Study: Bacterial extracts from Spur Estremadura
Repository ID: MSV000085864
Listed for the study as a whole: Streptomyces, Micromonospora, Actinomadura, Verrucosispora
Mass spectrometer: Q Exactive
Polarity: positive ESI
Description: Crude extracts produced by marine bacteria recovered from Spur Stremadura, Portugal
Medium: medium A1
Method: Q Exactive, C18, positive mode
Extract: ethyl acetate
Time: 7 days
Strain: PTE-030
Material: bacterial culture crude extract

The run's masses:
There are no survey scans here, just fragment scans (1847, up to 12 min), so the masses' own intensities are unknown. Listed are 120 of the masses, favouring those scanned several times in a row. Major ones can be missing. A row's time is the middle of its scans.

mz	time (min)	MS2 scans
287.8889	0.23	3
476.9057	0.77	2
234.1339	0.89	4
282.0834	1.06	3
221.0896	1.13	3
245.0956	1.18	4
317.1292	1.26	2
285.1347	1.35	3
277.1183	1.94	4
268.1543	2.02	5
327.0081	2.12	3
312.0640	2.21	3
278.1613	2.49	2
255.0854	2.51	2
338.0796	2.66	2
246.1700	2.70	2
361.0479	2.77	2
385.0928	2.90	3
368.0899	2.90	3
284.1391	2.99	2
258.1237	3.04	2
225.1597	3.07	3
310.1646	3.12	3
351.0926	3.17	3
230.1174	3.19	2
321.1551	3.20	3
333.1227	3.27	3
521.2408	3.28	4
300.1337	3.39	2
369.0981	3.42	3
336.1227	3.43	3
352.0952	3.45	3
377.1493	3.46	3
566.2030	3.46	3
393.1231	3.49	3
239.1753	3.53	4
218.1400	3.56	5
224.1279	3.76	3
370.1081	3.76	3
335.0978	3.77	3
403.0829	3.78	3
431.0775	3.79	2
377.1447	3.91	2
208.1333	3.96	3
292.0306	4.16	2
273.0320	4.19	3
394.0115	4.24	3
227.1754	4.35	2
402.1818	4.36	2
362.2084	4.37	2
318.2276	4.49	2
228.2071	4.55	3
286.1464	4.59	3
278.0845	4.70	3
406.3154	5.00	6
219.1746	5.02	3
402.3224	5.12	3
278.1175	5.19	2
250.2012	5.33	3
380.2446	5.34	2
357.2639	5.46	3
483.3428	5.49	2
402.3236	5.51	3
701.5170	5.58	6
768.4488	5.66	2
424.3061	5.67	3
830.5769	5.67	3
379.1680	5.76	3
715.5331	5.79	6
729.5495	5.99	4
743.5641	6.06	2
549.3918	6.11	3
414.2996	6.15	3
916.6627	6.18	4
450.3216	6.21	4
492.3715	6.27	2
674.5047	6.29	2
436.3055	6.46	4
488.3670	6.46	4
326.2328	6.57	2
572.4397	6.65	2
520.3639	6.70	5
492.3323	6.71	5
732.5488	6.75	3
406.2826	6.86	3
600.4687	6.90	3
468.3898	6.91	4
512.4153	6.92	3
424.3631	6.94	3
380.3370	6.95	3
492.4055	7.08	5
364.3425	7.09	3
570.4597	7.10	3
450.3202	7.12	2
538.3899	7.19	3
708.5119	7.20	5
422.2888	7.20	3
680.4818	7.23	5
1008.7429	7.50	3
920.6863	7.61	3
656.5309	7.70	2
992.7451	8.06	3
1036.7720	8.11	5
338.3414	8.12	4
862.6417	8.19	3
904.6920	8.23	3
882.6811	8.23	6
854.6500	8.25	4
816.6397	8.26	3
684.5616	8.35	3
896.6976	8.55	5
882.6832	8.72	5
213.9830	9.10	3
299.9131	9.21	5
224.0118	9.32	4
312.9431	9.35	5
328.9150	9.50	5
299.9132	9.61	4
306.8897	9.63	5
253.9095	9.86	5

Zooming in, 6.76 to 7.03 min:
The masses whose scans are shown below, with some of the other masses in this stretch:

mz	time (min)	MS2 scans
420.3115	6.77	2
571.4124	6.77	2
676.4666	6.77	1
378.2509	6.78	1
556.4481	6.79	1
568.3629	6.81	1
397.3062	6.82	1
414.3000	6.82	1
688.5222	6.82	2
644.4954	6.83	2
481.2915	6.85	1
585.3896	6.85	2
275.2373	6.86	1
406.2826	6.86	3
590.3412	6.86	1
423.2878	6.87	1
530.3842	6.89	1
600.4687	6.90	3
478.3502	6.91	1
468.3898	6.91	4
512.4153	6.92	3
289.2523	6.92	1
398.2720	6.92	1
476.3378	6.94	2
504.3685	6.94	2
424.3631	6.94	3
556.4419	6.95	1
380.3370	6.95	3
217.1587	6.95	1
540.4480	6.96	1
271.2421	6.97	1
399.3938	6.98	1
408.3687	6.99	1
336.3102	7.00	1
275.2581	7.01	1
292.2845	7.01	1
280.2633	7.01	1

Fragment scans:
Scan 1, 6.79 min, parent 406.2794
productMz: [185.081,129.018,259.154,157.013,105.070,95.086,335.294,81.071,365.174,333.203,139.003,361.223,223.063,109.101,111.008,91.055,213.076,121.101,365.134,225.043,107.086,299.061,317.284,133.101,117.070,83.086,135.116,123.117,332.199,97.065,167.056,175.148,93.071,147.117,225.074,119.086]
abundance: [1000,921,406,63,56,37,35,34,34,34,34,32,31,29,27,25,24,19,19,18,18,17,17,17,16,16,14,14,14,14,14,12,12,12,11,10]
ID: Ion C20H40NO7+, likely [M+NH4]+ of C20H36O7; structure open. (p = 0.98). Class: Carboxylic acids and derivatives.
Peak assignments:
259.154 C13H23O5+
185.081 C9H13O4+
157.013 C6H5O5+
129.018 C5H5O4+
105.070 C8H9+
Candidates for C20H36O7 [M+NH4]+, with the chance of each:
CCCCCCOC(=O)C(O)(CC(=O)OCCCC)CC(=O)OCCCC 0.28
CCCCCCOC(=O)CC(O)(CC(=O)OCCCC)C(=O)OCCCC (in silico) 0.15
tributyl 2-ethoxypropane-1,2,3-tricarboxylate, CCCCOC(=O)CC(CC(=O)OCCCC)(OCC)C(=O)OCCCC 0.04
none of these 0.53

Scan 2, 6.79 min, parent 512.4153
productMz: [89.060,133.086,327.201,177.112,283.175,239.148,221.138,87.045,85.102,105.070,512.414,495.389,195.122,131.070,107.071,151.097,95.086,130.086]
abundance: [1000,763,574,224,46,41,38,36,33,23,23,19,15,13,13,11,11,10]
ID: Ion C26H58NO8+, likely [M+NH4]+ of C26H54O8; structure open. (p = 0.96). Class: Organooxygen compounds.
Peak assignments:
512.414 C26H58NO8+ (precursor)
327.201 C14H31O8+
283.175 C12H27O7+
239.148 C10H23O6+
177.112 C8H17O4+
133.086 C6H13O3+
89.060 C4H9O2+

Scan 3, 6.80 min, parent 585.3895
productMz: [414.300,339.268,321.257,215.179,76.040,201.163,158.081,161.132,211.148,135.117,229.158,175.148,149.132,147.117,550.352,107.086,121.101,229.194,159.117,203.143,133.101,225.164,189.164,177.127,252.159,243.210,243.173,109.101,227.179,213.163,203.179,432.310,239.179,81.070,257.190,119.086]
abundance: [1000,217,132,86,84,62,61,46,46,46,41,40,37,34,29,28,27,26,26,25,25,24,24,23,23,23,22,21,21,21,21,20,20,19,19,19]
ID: Ion C34H53N2O6+, likely [M+NH4]+ of C34H49NO6; structure open. (p = 0.93). Class: Steroids and steroid derivatives.
Peak assignments:
414.300 C26H40NO3+
339.268 C24H35O+
321.257 C24H33+
229.158 C16H21O+
215.179 C16H23+
211.148 C16H19+
201.163 C15H21+
175.148 C13H19+
161.132 C12H17+
158.081 C7H12NO3+
135.117 C10H15+
76.040 C2H6NO2+

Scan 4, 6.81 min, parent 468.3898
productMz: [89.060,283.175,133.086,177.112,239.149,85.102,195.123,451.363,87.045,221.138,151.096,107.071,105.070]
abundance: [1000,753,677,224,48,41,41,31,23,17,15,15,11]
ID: Ion C24H54NO7+, likely [M+NH4]+ of C24H50O7; structure open. (p = 0.84). Class: Organooxygen compounds.
Peak assignments:
283.175 C12H27O7+
239.149 C10H23O6+
195.123 C8H19O5+
85.102 C6H13+
Candidates for C24H50O7 [M+NH4]+, with the chance of each:
Hexaethylene glycol monododecyl ether, CCCCCCCCCCCCOCCOCCOCCOCCOCCOCCO 0.38
CCCCCCCCCCC(C)OCCOCCOCCOCCOCCOCCO (in silico) 0.05
none of these 0.57

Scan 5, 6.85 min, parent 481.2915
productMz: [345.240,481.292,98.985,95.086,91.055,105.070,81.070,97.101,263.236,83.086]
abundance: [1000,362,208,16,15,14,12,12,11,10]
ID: Formula candidates: C28H42NaO5+ 0.08. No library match.

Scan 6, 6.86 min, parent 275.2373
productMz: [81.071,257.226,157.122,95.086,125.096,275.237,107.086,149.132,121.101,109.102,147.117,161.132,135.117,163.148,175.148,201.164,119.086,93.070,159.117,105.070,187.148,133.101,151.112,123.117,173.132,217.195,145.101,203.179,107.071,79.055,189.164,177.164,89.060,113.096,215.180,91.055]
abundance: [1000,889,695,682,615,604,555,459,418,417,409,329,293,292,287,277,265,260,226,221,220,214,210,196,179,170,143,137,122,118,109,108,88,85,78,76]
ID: Ion formula C19H31O+; adduct and structure open. (p = 1.00).
Peak assignments:
275.237 C19H31O+ (precursor)
257.226 C19H29+ (loss of H2O)
217.195 C16H25+ (loss of C3H6O)
215.180 C16H23+ (loss of C3H8O)
203.179 C15H23+ (loss of C4H8O)
201.164 C15H21+ (loss of C4H10O)
189.164 C14H21+ (loss of C5H10O)
187.148 C14H19+ (loss of C5H12O)
177.164 C13H21+ (loss of C6H10O)
175.148 C13H19+
173.132 C13H17+
163.148 C12H19+
161.132 C12H17+
159.117 C12H15+
151.112 C10H15O+
149.132 C11H17+
147.117 C11H15+
145.101 C11H13+
135.117 C10H15+
133.101 C10H13+
125.096 C8H13O+
123.117 C9H15+
121.101 C9H13+
119.086 C9H11+
113.096 C7H13O+
109.102 C8H13+
107.086 C8H11+
105.070 C8H9+
95.086 C7H11+
93.070 C7H9+
91.055 C7H7+
81.071 C6H9+
79.055 C6H7+

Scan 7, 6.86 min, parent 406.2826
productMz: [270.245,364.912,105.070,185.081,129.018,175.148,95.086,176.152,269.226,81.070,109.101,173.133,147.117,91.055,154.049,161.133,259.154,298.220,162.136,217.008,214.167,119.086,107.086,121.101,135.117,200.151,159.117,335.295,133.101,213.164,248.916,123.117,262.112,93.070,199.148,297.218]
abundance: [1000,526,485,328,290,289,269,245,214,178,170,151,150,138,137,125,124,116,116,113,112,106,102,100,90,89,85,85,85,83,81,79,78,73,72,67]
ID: Low-mass fragments fit 173.133 C13H17+, 161.133 C12H17+, 159.117 C12H15+, 147.117 C11H15+, 135.117 C10H15+, 133.101 C10H13+, 123.117 C9H15+, 121.101 C9H13+, 119.086 C9H11+, 109.101 C8H13+, 107.086 C8H11+, 105.070 C8H9+, 95.086 C7H11+, 93.070 C7H9+, 91.055 C7H7+, 81.070 C6H9+. No formula scored well. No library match.

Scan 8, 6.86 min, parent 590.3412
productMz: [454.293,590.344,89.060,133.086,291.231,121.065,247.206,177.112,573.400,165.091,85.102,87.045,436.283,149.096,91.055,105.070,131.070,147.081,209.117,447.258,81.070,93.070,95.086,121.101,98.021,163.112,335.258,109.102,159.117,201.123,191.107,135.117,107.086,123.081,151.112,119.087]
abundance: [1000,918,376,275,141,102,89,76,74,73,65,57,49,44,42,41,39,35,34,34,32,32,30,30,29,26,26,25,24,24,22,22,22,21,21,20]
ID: Low-mass fragments fit 133.086 C6H13O3+, 89.060 C4H9O2+, 87.045 C4H7O2+, 85.102 C6H13+. Often a marker: 133.086 (polyethylene glycol unit), 89.060 (polyethylene glycol unit); isomers are possible. No formula scored well. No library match.

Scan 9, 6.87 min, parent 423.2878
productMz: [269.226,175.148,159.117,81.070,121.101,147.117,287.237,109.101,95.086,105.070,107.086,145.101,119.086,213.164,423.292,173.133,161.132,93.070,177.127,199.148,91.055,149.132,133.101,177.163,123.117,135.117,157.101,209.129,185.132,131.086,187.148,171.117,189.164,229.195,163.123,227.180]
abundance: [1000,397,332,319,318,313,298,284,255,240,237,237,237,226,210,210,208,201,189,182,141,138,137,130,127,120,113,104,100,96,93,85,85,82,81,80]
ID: Low-mass fragments fit 173.133 C13H17+, 171.117 C13H15+, 163.123 C10H15N2+, 161.132 C12H17+, 159.117 C12H15+, 157.101 C12H13+, 149.132 C11H17+, 147.117 C11H15+, 145.101 C11H13+, 135.117 C10H15+, 133.101 C10H13+, 131.086 C10H11+, 123.117 C9H15+, 121.101 C9H13+, 119.086 C9H11+, 109.101 C8H13+, 107.086 C8H11+, 105.070 C8H9+, 95.086 C7H11+, 93.070 C7H9+, 91.055 C7H7+, 81.070 C6H9+. Formula candidates: C28H39O3+ 0.41; C21H44O6P+ 0.34. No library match.

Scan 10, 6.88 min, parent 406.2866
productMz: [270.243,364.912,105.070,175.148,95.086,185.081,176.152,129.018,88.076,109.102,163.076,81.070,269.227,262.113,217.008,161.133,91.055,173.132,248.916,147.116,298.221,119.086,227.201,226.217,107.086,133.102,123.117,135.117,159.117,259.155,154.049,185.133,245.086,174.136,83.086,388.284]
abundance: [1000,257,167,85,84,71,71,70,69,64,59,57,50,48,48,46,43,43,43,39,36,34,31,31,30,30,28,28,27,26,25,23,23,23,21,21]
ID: Low-mass fragments fit 109.102 C8H13+, 105.070 C8H9+, 95.086 C7H11+, 88.076 C4H10NO+, 81.070 C6H9+. No formula scored well. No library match.

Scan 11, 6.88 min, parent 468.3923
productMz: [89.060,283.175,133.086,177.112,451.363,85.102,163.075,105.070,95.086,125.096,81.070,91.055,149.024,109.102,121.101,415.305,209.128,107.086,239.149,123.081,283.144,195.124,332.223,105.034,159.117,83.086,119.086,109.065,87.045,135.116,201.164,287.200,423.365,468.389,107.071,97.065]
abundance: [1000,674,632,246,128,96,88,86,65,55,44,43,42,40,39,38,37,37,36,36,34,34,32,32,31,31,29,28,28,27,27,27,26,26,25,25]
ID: Ion C24H54NO7+, likely [M+NH4]+ of C24H50O7; structure open. (p = 0.81). Class: Organooxygen compounds.
Peak assignments:
468.389 C24H54NO7+ (precursor)
451.363 C24H51O7+ (loss of NH3)
283.175 C12H27O7+
163.075 C10H11O2+
125.096 C8H13O+
105.070 C8H9+
95.086 C7H11+
91.055 C7H7+
85.102 C6H13+
81.070 C6H9+
Candidates for C24H50O7 [M+NH4]+, with the chance of each:
Hexaethylene glycol monododecyl ether, CCCCCCCCCCCCOCCOCCOCCOCCOCCOCCO 0.38
CCCCCCCCCCC(C)OCCOCCOCCOCCOCCOCCO (in silico) 0.05
none of these 0.57

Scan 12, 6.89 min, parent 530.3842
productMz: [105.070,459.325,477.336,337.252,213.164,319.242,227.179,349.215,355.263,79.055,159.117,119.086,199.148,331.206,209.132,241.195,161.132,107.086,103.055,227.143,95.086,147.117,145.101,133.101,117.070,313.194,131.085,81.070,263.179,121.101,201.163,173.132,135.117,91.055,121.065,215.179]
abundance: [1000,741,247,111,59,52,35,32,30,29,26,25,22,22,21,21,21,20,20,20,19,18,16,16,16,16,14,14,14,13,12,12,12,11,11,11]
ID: Ion C32H52NO5+, likely [M+NH4]+ of C32H48O5; structure open. (p = 0.95). Class: Steroids and steroid derivatives.
Peak assignments:
477.336 C32H45O3+ (loss of 2 H2O + NH3)
459.325 C32H43O2+
337.252 C24H33O+
213.164 C16H21+
105.070 C8H9+
Candidates for C32H48O5 [M+NH4]+, with the chance of each:
Cc1ccc(COC(=O)CCC(C)C2CCC3C4C(O)CC5CC(O)CCC5(C)C4CC(O)C23C)cc1 0.17
CC(CCC(=O)OCCc1ccccc1)C1CCC2C3C(O)CC4CC(O)CCC4(C)C3CC(O)C12C (in silico) 0.09
none of these 0.74

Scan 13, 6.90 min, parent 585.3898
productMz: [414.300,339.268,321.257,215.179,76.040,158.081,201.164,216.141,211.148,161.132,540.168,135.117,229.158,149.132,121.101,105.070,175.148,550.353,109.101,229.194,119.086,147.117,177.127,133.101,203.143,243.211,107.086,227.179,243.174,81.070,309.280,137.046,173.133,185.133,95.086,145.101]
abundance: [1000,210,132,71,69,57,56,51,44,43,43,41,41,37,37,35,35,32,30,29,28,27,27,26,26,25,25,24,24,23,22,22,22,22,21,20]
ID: Ion C34H53N2O6+, likely [M+NH4]+ of C34H49NO6; structure open. (p = 0.93). Class: Steroids and steroid derivatives.
Peak assignments:
414.300 C26H40NO3+
339.268 C24H35O+
321.257 C24H33+
229.158 C16H21O+
215.179 C16H23+
211.148 C16H19+
201.164 C15H21+
161.132 C12H17+
158.081 C7H12NO3+
135.117 C10H15+
76.040 C2H6NO2+

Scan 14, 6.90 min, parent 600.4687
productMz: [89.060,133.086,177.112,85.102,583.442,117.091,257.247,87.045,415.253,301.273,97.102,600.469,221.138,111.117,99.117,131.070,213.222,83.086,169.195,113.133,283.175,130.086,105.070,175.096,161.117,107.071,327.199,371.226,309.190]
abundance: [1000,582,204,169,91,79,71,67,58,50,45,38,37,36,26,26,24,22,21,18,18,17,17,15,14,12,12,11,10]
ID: [M+NH4]+ of C30H62O10; a weak lead is CCCCCCCCCCOCC(C)OCC(C)OCCOCCOCCOCCOCCOCCOCCO or something close to it. (p = 0.50). Class: Organooxygen compounds.
Peak assignments:
600.469 C30H66NO10+ (precursor)
583.442 C30H63O10+ (loss of NH3)
415.253 C18H39O10+
301.273 C18H37O3+
257.247 C16H33O2+
177.112 C8H17O4+
133.086 C6H13O3+
117.091 C6H13O2+
97.102 C7H13+
89.060 C4H9O2+
87.045 C4H7O2+
85.102 C6H13+

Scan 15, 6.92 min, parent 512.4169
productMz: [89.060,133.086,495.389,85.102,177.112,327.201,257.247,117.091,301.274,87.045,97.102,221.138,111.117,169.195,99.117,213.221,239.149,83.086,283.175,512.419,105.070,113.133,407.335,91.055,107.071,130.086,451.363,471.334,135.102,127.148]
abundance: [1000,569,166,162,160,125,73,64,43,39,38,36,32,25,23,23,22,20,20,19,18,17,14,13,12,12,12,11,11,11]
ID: Likely Dodecylheptaglycol, CCCCCCCCCCCCOCCOCCOCCOCCOCCOCCOCCO or a close isomer (C26H54O8, [M+NH4]+). (p = 0.70). Class: Organooxygen compounds.
Peak assignments:
512.419 C26H58NO8+ (precursor)
495.389 C26H55O8+ (loss of NH3)
327.201 C14H31O8+
257.247 C16H33O2+
177.112 C8H17O4+
133.086 C6H13O3+
117.091 C6H13O2+
89.060 C4H9O2+
85.102 C6H13+

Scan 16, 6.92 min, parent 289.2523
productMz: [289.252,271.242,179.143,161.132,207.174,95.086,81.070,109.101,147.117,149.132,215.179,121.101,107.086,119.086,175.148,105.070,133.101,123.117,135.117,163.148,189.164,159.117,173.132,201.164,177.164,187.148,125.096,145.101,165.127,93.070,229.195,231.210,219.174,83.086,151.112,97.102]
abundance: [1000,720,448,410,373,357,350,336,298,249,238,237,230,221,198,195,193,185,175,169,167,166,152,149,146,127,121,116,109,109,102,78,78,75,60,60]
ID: Ion formula C20H33O+; adduct and structure open. (p = 1.00).
Peak assignments:
289.252 C20H33O+ (precursor)
271.242 C20H31+ (loss of H2O)
231.210 C17H27+ (loss of C3H6O)
229.195 C17H25+ (loss of C3H8O)
219.174 C15H23O+ (loss of C5H10)
215.179 C16H23+ (loss of C4H10O)
207.174 C14H23O+ (loss of C6H10)
201.164 C15H21+ (loss of C5H12O)
189.164 C14H21+
187.148 C14H19+
179.143 C12H19O+
177.164 C13H21+
175.148 C13H19+
173.132 C13H17+
165.127 C11H17O+
163.148 C12H19+
161.132 C12H17+
159.117 C12H15+
151.112 C10H15O+
149.132 C11H17+
147.117 C11H15+
145.101 C11H13+
135.117 C10H15+
133.101 C10H13+
125.096 C8H13O+
123.117 C9H15+
121.101 C9H13+
119.086 C9H11+
109.101 C8H13+
107.086 C8H11+
105.070 C8H9+
97.102 C7H13+
95.086 C7H11+
93.070 C7H9+
83.086 C6H11+
81.070 C6H9+

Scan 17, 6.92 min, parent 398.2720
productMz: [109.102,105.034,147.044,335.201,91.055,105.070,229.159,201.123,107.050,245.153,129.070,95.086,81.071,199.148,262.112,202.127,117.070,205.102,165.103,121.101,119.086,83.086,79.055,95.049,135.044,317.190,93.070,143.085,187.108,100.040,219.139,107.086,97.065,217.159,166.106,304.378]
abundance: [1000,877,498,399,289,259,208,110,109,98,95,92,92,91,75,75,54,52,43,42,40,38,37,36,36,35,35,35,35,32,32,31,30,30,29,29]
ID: Formula candidates: C22H40NO3S+ 0.51. If right, neutral C22H39NO3S, [M+H]+. Under C22H40NO3S+: fragments: 202.127 C10H20NOS+, 199.148 C15H19+, 147.044 C9H7O2+, 129.070 C10H9+, 121.101 C9H13+, 119.086 C9H11+, 117.070 C9H9+, 109.102 C8H13+, 107.050 C7H7O+, 105.070 C8H9+, 105.034 C7H5O+, 95.086 C7H11+, 91.055 C7H7+, 81.071 C6H9+. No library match.

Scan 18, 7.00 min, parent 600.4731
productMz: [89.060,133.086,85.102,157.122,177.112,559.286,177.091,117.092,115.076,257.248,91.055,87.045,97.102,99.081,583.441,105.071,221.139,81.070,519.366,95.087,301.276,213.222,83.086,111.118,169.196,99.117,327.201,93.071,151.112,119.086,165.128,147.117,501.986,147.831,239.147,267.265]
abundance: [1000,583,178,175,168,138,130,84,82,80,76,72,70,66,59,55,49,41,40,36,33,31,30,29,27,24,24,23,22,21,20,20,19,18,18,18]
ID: Low-mass fragments fit 133.086 C6H13O3+, 117.092 C6H13O2+, 115.076 C6H11O2+, 105.071 C8H9+, 99.081 C6H11O+, 97.102 C7H13+, 91.055 C7H7+, 89.060 C4H9O2+, 87.045 C4H7O2+, 85.102 C6H13+. Often a marker: 133.086 (polyethylene glycol unit), 89.060 (polyethylene glycol unit); isomers are possible. No formula scored well. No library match.

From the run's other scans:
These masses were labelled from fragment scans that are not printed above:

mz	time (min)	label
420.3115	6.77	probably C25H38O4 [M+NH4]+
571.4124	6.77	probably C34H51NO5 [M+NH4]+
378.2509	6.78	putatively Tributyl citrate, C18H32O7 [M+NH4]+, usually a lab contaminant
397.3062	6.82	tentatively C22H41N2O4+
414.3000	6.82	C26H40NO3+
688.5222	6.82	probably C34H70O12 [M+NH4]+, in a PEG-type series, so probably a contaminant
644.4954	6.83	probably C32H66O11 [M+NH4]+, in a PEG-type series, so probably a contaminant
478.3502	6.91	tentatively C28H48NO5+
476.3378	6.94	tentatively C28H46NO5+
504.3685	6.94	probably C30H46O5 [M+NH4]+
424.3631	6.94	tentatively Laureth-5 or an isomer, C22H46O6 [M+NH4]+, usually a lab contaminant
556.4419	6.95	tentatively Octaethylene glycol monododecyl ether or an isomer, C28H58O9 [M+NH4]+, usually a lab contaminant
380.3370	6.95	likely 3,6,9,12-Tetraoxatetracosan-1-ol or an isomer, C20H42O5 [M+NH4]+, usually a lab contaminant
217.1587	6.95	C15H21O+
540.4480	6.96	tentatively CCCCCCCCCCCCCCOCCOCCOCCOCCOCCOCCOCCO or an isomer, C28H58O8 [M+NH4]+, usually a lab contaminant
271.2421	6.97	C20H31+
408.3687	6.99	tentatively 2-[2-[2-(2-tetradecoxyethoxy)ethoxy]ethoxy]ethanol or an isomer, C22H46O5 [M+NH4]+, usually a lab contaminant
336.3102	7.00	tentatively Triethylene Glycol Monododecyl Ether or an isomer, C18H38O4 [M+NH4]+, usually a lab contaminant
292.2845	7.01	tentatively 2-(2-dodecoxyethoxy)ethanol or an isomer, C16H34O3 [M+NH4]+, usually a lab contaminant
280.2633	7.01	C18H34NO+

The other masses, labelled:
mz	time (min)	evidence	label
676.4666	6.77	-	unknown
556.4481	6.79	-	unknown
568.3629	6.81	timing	probably [M+H]+ of the molecule that gives 585.3896 (C34H49NO6)
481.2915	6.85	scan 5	unknown
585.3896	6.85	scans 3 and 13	probably C34H49NO6 [M+NH4]+
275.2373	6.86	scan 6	C19H31O+
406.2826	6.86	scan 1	probably C20H36O7 [M+NH4]+
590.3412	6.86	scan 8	unknown
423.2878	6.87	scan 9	unknown
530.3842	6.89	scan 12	probably C32H48O5 [M+NH4]+
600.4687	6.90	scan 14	tentatively CCCCCCCCCCOCC(C)OCC(C)OCCOCCOCCOCCOCCOCCOCCO or an isomer, C30H62O10 [M+NH4]+, usually a lab contaminant
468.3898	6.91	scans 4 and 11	probably C24H50O7 [M+NH4]+, in a PEG-type series, so probably a contaminant
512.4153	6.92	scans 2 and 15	likely Dodecylheptaglycol or an isomer, C26H54O8 [M+NH4]+, usually a lab contaminant
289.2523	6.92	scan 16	C20H33O+
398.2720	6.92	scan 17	unknown
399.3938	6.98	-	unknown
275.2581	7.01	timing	probably [M+H]+ of the molecule that gives 292.2845 (tentatively 2-(2-dodecoxyethoxy)ethanol or an isomer), usually a lab contaminant

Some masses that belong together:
- At 6.85 min, 2 masses probably come from one molecule, C34H49NO6: 585.3896 [M+NH4]+ and 568.3629 [M+H]+.
- At 7.01 min, 2 masses probably come from one molecule, tentatively 2-(2-dodecoxyethoxy)ethanol or an isomer (C16H34O3), usually a lab contaminant: 292.2845 [M+NH4]+ and 275.2581 [M+H]+.